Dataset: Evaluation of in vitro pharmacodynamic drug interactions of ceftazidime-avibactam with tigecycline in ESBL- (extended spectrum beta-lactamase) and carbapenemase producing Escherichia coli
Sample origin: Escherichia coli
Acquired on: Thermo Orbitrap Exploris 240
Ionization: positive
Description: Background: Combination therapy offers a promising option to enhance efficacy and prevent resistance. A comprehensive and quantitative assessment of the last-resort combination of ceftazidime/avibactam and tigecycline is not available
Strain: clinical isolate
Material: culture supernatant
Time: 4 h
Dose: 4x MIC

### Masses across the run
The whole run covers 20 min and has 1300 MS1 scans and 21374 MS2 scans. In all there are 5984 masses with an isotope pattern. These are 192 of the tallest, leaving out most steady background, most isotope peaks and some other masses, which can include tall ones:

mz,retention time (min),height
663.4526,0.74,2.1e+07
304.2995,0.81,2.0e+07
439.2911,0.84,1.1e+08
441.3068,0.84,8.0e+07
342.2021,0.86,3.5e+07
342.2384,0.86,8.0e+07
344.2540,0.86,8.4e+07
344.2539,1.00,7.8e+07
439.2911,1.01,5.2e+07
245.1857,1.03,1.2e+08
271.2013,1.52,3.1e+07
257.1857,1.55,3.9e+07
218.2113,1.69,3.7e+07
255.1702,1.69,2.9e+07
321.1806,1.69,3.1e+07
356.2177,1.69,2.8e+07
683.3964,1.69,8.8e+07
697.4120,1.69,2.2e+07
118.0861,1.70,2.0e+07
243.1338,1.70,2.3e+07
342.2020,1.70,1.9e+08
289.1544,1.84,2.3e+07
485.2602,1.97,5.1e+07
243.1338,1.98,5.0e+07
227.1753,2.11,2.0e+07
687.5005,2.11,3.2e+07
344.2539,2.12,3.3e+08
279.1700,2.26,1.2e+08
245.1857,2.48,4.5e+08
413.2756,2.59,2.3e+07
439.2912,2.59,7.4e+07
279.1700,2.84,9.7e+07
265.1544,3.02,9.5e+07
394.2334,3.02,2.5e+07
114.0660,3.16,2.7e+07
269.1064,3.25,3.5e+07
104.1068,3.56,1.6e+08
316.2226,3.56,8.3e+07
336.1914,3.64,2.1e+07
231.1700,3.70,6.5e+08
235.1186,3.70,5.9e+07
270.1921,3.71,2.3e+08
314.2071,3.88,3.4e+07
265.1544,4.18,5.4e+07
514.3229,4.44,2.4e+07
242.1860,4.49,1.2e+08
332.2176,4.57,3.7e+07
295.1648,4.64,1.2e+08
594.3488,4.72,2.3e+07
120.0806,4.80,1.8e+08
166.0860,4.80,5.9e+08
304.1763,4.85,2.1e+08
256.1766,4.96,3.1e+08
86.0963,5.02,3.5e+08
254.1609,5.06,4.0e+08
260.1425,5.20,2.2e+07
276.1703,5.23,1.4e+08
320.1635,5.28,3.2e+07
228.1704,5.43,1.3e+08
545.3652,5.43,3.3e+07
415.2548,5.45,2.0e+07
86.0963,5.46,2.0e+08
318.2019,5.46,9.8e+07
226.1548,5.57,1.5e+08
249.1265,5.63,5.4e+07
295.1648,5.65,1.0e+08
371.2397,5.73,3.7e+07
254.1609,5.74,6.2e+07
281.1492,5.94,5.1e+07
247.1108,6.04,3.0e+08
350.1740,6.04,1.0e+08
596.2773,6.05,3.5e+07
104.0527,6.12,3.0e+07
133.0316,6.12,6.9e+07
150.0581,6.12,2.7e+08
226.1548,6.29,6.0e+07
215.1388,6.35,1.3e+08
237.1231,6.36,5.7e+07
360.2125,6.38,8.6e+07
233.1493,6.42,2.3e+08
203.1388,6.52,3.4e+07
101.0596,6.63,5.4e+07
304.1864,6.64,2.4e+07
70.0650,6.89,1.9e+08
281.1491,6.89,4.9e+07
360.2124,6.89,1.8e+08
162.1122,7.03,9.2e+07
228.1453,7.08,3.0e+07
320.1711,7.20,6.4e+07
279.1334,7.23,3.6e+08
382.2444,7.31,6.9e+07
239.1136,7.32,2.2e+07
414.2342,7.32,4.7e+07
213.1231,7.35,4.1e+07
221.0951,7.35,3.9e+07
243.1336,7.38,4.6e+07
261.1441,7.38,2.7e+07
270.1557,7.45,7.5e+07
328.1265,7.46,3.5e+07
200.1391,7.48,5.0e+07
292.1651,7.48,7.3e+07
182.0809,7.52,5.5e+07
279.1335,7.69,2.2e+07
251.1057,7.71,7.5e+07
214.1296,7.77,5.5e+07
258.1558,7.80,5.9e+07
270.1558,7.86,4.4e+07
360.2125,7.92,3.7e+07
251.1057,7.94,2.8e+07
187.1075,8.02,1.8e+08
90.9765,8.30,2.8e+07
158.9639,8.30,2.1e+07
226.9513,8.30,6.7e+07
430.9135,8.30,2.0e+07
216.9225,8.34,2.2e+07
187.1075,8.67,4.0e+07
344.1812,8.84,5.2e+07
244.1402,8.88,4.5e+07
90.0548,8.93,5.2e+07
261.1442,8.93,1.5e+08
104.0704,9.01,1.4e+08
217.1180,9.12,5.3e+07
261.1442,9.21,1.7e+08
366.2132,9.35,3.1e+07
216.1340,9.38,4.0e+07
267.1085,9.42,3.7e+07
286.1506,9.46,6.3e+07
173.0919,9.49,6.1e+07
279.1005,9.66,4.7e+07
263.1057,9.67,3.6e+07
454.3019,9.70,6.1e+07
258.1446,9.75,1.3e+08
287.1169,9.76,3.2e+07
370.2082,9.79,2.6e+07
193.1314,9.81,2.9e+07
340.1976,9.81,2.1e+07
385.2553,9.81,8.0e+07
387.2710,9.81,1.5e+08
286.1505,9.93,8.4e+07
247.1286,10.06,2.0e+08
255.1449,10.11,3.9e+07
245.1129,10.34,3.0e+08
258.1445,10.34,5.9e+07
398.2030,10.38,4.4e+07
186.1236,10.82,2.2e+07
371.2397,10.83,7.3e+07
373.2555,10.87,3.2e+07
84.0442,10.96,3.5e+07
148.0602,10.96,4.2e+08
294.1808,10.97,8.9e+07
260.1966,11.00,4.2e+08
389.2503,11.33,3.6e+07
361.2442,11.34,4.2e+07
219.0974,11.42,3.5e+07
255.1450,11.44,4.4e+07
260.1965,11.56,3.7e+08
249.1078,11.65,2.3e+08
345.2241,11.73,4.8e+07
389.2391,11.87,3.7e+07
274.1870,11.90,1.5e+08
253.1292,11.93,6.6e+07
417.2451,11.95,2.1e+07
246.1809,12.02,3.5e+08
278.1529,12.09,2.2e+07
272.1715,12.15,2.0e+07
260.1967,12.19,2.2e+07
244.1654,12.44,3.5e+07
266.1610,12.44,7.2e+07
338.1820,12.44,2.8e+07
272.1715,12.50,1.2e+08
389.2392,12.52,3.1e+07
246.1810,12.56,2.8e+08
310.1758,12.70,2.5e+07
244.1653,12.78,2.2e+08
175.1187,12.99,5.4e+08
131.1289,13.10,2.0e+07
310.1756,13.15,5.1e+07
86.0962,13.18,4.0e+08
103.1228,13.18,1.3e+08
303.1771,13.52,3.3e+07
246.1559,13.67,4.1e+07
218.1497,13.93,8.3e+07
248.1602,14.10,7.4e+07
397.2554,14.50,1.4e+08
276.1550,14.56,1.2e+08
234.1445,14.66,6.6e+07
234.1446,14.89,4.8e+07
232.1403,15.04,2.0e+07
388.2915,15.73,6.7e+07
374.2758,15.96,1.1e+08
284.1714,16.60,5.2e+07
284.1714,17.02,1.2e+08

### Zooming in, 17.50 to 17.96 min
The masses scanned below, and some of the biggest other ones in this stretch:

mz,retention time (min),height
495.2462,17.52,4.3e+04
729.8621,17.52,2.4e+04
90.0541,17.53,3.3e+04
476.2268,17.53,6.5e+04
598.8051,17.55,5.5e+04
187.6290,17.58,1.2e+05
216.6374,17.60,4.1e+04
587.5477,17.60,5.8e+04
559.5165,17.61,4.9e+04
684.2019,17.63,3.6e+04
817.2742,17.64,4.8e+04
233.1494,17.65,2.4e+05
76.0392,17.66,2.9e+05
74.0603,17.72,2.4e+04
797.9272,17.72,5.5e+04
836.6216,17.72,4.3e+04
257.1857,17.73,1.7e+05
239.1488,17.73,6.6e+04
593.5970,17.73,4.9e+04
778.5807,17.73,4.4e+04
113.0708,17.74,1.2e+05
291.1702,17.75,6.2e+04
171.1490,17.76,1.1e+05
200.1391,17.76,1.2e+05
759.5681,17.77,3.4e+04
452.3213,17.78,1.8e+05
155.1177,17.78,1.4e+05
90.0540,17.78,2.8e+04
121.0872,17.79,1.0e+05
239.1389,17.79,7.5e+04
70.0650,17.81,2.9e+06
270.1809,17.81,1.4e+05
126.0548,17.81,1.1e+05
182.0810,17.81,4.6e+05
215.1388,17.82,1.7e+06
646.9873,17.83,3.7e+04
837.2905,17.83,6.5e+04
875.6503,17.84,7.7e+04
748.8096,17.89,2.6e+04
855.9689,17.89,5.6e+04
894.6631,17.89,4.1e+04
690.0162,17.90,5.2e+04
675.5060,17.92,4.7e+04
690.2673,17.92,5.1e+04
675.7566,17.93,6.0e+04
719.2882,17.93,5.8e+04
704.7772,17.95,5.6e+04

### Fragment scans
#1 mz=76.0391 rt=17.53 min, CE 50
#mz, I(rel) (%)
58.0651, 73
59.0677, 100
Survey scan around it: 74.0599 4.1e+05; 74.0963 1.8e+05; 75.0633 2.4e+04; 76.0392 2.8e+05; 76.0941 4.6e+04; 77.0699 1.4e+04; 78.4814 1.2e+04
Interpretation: Best ion formula, uncertain: C2H6NO2+. Much of the strong signal is not assigned to this ion.

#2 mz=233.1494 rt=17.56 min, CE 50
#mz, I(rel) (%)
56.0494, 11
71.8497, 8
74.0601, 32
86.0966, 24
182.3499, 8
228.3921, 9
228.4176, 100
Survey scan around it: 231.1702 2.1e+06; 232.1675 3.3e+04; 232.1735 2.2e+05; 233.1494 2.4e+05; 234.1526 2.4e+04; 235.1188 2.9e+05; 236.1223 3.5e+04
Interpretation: C10H21N2O4+; most likely C10H20N2O4 as [M+H]+. No structure assigned. Much of the strong signal is not assigned to this ion.

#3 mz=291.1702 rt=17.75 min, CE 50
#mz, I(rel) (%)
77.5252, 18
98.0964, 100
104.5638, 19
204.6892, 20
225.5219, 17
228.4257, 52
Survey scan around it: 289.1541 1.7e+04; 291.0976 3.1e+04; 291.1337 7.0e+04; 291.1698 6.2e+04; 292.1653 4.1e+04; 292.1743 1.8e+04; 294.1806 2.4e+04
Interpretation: Ion formula C16H23N2O3+; adduct and structure open. This scan alone may not settle the call. Much of the strong signal is not assigned to this ion. The spectrum may be mixed.

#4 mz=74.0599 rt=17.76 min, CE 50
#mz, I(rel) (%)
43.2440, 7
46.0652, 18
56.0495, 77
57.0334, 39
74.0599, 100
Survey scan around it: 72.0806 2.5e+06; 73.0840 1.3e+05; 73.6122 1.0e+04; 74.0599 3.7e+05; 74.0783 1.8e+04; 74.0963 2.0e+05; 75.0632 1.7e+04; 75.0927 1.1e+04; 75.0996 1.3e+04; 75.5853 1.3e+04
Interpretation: C3H8NO+; most likely C3H7NO as [M+H]+. No structure assigned. (p = 0.89).
Chance of each structure for C3H7NO [M+H]+: Aminoacetone, CC(=O)CN, p=0.39; Propanamide, CCC(N)=O, p=0.09; 2-aminoprop-2-en-1-ol, C=C(N)CO, p=0.03; something else, p=0.49
Peak formulas, by exact mass: 74.0599 C3H8NO+ precursor; 57.0334 C3H5O+; 56.0495 C3H6N+; 46.0652 C2H8N+

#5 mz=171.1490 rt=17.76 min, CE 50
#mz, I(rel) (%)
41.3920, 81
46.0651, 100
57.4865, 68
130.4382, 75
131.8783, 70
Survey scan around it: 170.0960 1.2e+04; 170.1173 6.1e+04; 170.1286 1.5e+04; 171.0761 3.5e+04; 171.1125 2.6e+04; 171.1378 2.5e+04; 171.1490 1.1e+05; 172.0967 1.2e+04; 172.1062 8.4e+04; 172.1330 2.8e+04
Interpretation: Ion formula C9H19N2O+; adduct and structure open. This scan alone may not settle the call. Much of the strong signal is not assigned to this ion.

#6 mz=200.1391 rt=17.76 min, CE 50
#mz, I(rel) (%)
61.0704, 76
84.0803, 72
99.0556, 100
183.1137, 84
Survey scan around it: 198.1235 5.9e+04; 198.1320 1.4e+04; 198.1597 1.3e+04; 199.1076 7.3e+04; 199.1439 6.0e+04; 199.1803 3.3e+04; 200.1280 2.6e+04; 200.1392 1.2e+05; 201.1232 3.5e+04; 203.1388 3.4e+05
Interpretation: C9H18N3O2+; most likely C9H17N3O2 as [M+H]+. No structure assigned. (p = 0.72).
Chance of each structure for C9H17N3O2 [M+H]+: 1-(2-aminopropyl)-4-ethylpiperazine-2,3-dione, CCN1CCN(CC(C)N)C(=O)C1=O, p=0.07; 3-(4-aminobutyl)-6-methylpiperazine-2,5-dione, CC1NC(=O)C(CCCCN)NC1=O, p=0.03; something else, p=0.90
Peak formulas, by exact mass: 99.0556 C4H7N2O+; 84.0803 C5H10N+

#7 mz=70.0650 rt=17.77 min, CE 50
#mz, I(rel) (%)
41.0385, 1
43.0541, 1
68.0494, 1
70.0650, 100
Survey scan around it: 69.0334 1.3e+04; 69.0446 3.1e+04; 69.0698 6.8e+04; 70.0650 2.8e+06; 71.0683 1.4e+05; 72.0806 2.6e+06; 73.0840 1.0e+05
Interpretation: Ion formula C4H8N+; adduct and structure open. (p = 0.99).
Peak formulas, by exact mass: 70.0650 C4H8N+ precursor; 43.0541 C3H7+; 41.0385 C3H5+

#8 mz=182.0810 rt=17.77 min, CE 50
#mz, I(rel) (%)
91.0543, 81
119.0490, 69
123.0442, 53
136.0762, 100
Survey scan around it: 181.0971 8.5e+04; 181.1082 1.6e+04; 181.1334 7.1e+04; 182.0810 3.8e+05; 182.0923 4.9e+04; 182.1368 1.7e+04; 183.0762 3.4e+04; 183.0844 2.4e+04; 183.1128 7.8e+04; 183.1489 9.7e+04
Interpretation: [M+H]+ of C9H11NO3; a weak lead is Tyrosine, NC(Cc1ccc(O)cc1)C(=O)O or something close to it. (p = 0.64). Likely class: Carboxylic acids and derivatives.
Chance of each structure for C9H11NO3 [M+H]+: Tyrosine, NC(Cc1ccc(O)cc1)C(=O)O, p=0.43; 3-Hydroxyphenylalanine, NC(Cc1cccc(O)c1)C(=O)O, p=0.04; o-Tyrosine, NC(Cc1ccccc1O)C(=O)O, p=0.03; something else, p=0.50
Peak formulas, by exact mass: 136.0762 C8H10NO+; 123.0442 C7H7O2+; 119.0490 C8H7O+; 91.0543 C7H7+

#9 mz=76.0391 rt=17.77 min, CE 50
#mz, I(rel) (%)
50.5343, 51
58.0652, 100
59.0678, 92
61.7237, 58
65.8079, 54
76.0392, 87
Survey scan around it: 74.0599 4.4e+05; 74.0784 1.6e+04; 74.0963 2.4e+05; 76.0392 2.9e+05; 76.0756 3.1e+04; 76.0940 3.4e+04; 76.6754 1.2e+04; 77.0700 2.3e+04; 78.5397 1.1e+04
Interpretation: Best ion formula, uncertain: C2H6NO2+. Much of the strong signal is not assigned to this ion.

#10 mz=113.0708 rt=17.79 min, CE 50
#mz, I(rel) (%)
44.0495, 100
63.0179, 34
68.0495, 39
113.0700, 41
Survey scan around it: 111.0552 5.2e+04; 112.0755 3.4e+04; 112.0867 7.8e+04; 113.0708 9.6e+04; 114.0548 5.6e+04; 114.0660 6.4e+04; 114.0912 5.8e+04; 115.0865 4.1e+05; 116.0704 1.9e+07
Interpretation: C5H9N2O+; most likely C5H8N2O as [M+H]+. No structure assigned. (p = 0.78).
Peak formulas, by exact mass: 113.0700 C5H9N2O+ precursor; 68.0495 C4H6N+; 44.0495 C2H6N+

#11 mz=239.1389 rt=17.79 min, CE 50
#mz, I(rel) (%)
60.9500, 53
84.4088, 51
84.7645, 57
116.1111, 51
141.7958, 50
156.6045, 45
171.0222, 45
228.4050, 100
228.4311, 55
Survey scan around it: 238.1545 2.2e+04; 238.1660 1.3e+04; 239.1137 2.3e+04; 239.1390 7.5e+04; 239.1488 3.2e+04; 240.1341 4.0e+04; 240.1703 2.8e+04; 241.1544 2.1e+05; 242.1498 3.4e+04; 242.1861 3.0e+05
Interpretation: Ion formula C12H19N2O3+; adduct and structure open. This scan alone may not settle the call. Much of the strong signal is not assigned to this ion.

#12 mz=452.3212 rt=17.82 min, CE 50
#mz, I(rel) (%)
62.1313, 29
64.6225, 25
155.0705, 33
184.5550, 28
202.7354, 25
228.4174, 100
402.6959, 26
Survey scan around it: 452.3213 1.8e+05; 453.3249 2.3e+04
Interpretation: Ion formula C22H46NO8+; adduct and structure open. This scan alone may not settle the call. Much of the strong signal is not assigned to this ion.

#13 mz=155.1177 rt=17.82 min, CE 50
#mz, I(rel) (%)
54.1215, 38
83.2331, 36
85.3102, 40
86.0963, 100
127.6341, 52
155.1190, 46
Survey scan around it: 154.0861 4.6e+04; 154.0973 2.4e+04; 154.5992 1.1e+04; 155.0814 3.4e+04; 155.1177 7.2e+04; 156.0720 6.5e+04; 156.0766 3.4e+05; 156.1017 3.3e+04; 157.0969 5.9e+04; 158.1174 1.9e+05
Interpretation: Ion formula C8H15N2O+; adduct and structure open. This scan alone may not settle the call. Much of the strong signal is not assigned to this ion.

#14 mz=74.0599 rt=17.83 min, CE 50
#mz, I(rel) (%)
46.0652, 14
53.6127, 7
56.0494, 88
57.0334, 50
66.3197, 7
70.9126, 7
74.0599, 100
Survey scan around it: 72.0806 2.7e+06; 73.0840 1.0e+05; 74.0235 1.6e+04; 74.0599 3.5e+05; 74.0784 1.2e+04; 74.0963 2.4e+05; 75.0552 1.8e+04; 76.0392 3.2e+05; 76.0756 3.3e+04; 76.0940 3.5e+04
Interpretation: C3H8NO+; most likely C3H7NO as [M+H]+. No structure assigned. (p = 0.89).
Chance of each structure for C3H7NO [M+H]+: Aminoacetone, CC(=O)CN, p=0.39; Propanamide, CCC(N)=O, p=0.09; 2-aminoprop-2-en-1-ol, C=C(N)CO, p=0.03; something else, p=0.49
Peak formulas, by exact mass: 74.0599 C3H8NO+ precursor; 57.0334 C3H5O+; 56.0494 C3H6N+; 46.0652 C2H8N+

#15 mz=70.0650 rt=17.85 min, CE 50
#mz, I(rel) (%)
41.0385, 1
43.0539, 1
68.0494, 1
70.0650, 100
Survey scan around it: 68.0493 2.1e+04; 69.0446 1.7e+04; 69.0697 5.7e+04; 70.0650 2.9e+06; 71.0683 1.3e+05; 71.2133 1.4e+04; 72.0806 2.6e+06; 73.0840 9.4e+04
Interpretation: Ion formula C4H8N+; adduct and structure open. (p = 0.99).
Peak formulas, by exact mass: 70.0650 C4H8N+ precursor; 43.0539 C3H7+; 41.0385 C3H5+

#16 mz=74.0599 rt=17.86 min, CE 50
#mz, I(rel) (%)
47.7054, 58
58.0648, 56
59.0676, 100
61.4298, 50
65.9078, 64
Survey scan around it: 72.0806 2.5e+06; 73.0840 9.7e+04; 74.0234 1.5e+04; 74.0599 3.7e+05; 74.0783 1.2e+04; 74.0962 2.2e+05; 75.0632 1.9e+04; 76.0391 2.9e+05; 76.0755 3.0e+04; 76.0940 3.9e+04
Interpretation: Best ion formula, uncertain: C3H8NO+. Much of the strong signal is not assigned to this ion.

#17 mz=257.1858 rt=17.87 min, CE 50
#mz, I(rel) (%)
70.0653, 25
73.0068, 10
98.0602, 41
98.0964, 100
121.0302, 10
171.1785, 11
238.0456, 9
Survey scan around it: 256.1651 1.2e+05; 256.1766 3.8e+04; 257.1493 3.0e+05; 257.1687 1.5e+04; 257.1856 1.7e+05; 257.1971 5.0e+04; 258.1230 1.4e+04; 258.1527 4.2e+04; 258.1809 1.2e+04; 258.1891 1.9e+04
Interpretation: Best ion formula, uncertain: C13H25N2O3+. (p = 0.83) The spectrum may be mixed.
Peak formulas, by exact mass: 98.0964 C6H12N+; 98.0602 C5H8NO+; 70.0653 C4H8N+

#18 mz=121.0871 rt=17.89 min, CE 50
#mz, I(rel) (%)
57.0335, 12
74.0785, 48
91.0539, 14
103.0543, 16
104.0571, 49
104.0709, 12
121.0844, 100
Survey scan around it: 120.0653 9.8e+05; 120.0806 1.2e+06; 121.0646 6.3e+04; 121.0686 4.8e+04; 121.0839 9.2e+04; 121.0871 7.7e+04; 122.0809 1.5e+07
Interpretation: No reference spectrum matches. No formula scored well. By mass alone: 91.0539 C7H7+. Often a marker: 91.0539 (benzyl or tropylium); isomers are possible. The spectrum may be mixed.

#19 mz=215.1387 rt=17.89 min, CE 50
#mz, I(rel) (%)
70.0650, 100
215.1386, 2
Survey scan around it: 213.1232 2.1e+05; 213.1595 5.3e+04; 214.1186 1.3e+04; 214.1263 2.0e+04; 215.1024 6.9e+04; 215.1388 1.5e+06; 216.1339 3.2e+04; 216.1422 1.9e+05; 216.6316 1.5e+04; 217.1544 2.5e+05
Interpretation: Likely H-Pro-Val-OH, CC(C)C(NC(=O)C1CCCN1)C(=O)O or a close isomer (C10H18N2O3, [M+H]+). (p = 0.78). Likely class: Carboxylic acids and derivatives.
Peak formulas, by exact mass: 215.1386 C10H19N2O3+ precursor; 70.0650 C4H8N+

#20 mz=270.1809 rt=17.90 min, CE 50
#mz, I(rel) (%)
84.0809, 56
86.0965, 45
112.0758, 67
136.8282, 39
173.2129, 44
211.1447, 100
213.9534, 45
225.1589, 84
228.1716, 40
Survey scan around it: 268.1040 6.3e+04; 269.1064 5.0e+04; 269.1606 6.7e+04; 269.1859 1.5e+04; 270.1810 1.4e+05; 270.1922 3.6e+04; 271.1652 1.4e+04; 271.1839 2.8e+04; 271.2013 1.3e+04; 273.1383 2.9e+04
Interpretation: Best ion formula, uncertain: C13H24N3O3+. (p = 0.58).
Peak formulas, by exact mass: 225.1589 C12H21N2O2+; 211.1447 C11H19N2O2+; 112.0758 C6H10NO+; 86.0965 C5H12N+; 84.0809 C5H10N+

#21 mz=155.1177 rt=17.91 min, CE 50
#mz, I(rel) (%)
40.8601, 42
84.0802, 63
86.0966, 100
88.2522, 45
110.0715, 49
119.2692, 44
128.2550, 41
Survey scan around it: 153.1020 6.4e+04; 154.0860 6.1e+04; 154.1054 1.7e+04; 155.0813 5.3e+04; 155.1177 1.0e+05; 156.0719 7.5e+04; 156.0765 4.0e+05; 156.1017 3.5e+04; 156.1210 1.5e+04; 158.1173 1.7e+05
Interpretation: Ion formula C8H15N2O+; adduct and structure open.

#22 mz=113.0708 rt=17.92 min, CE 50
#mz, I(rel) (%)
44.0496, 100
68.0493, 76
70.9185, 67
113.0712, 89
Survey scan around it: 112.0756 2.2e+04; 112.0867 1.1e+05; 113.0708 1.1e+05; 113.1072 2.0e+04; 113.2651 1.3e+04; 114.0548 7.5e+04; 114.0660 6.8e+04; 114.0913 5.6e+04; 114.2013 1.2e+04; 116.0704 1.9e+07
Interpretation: C5H9N2O+; most likely C5H8N2O as [M+H]+. No structure assigned. (p = 0.71).
Chance of each structure for C5H8N2O [M+H]+: 2,4-dimethyl-1,2-dihydroimidazol-5-one, CC1=NC(C)NC1=O, p=0.13; something else, p=0.87
Peak formulas, by exact mass: 113.0712 C5H9N2O+ precursor; 68.0493 C4H6N+; 44.0496 C2H6N+

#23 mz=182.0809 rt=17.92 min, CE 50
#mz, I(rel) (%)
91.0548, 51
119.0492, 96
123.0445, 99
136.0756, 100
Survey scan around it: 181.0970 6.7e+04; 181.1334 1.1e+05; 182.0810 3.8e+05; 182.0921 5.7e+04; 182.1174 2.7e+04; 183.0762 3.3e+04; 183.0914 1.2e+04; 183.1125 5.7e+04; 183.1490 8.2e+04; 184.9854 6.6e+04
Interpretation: [M+H]+ of C9H11NO3; a weak lead is Tyrosine, NC(Cc1ccc(O)cc1)C(=O)O or something close to it. (p = 0.53).
Chance of each structure for C9H11NO3 [M+H]+: Tyrosine, NC(Cc1ccc(O)cc1)C(=O)O, p=0.43; o-Tyrosine, NC(Cc1ccccc1O)C(=O)O, p=0.07; 3-Hydroxyphenylalanine, NC(Cc1cccc(O)c1)C(=O)O, p=0.05; something else, p=0.45
Peak formulas, by exact mass: 136.0756 C8H10NO+; 123.0445 C7H7O2+; 119.0492 C8H7O+; 91.0548 C7H7+

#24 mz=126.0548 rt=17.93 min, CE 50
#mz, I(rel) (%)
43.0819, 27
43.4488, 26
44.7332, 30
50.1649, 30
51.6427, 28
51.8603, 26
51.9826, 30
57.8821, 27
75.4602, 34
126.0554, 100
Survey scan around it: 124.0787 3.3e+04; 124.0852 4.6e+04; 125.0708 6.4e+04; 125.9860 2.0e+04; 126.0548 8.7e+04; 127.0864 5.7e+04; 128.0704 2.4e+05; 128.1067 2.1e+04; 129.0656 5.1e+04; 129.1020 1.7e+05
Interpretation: Ion formula C6H8NO2+; adduct and structure open. This scan alone may not settle the call. Much of the strong signal is not assigned to this ion.

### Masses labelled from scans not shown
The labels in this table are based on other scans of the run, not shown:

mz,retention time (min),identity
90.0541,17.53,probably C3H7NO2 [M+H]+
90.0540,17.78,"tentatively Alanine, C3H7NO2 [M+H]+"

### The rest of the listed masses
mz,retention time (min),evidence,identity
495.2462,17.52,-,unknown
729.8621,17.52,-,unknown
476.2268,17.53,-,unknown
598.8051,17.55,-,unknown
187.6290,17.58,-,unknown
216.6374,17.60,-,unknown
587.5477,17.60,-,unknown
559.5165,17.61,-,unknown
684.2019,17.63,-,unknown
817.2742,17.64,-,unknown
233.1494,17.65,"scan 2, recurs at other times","probably C10H20N2O4 [M+H]+ (the spectrum may be mixed) (perhaps background, or a peak's tail)"
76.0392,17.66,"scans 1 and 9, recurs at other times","tentatively C2H6NO2+ (the spectrum may be mixed) (perhaps background, or a peak's tail)"
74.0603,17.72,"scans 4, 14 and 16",probably C3H7NO [M+H]+
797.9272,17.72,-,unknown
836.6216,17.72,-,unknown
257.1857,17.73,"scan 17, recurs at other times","tentatively C13H25N2O3+ (the spectrum may be mixed) (perhaps background, or a peak's tail)"
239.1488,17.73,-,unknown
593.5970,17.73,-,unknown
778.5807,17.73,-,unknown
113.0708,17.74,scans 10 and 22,probably C5H8N2O [M+H]+
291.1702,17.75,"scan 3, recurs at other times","probably C16H23N2O3+ (the spectrum may be mixed) (perhaps background, or a peak's tail)"
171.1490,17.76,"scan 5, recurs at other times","probably C9H19N2O+ (the spectrum may be mixed) (perhaps background, or a peak's tail)"
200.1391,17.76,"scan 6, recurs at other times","probably C9H17N3O2 [M+H]+ (perhaps background, or a peak's tail)"
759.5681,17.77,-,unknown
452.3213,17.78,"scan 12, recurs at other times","probably C22H46NO8+ (the spectrum may be mixed) (perhaps background, or a peak's tail)"
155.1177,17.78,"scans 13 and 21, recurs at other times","probably C8H15N2O+ (the spectrum may be mixed) (perhaps background, or a peak's tail)"
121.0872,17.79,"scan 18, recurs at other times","unknown (perhaps background, or a peak's tail)"
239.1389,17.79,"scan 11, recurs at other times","probably C12H19N2O3+ (the spectrum may be mixed) (perhaps background, or a peak's tail)"
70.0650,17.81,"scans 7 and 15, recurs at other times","C4H8N+ (perhaps background, or a peak's tail)"
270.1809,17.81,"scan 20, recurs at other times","tentatively C13H24N3O3+ (perhaps background, or a peak's tail)"
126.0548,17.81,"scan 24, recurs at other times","probably C6H8NO2+ (the spectrum may be mixed) (perhaps background, or a peak's tail)"
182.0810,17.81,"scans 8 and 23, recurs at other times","tentatively Tyrosine or an isomer, C9H11NO3 [M+H]+ (perhaps background, or a peak's tail)"
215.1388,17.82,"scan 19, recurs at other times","likely H-Pro-Val-OH or an isomer, C10H18N2O3 [M+H]+ (perhaps background, or a peak's tail)"
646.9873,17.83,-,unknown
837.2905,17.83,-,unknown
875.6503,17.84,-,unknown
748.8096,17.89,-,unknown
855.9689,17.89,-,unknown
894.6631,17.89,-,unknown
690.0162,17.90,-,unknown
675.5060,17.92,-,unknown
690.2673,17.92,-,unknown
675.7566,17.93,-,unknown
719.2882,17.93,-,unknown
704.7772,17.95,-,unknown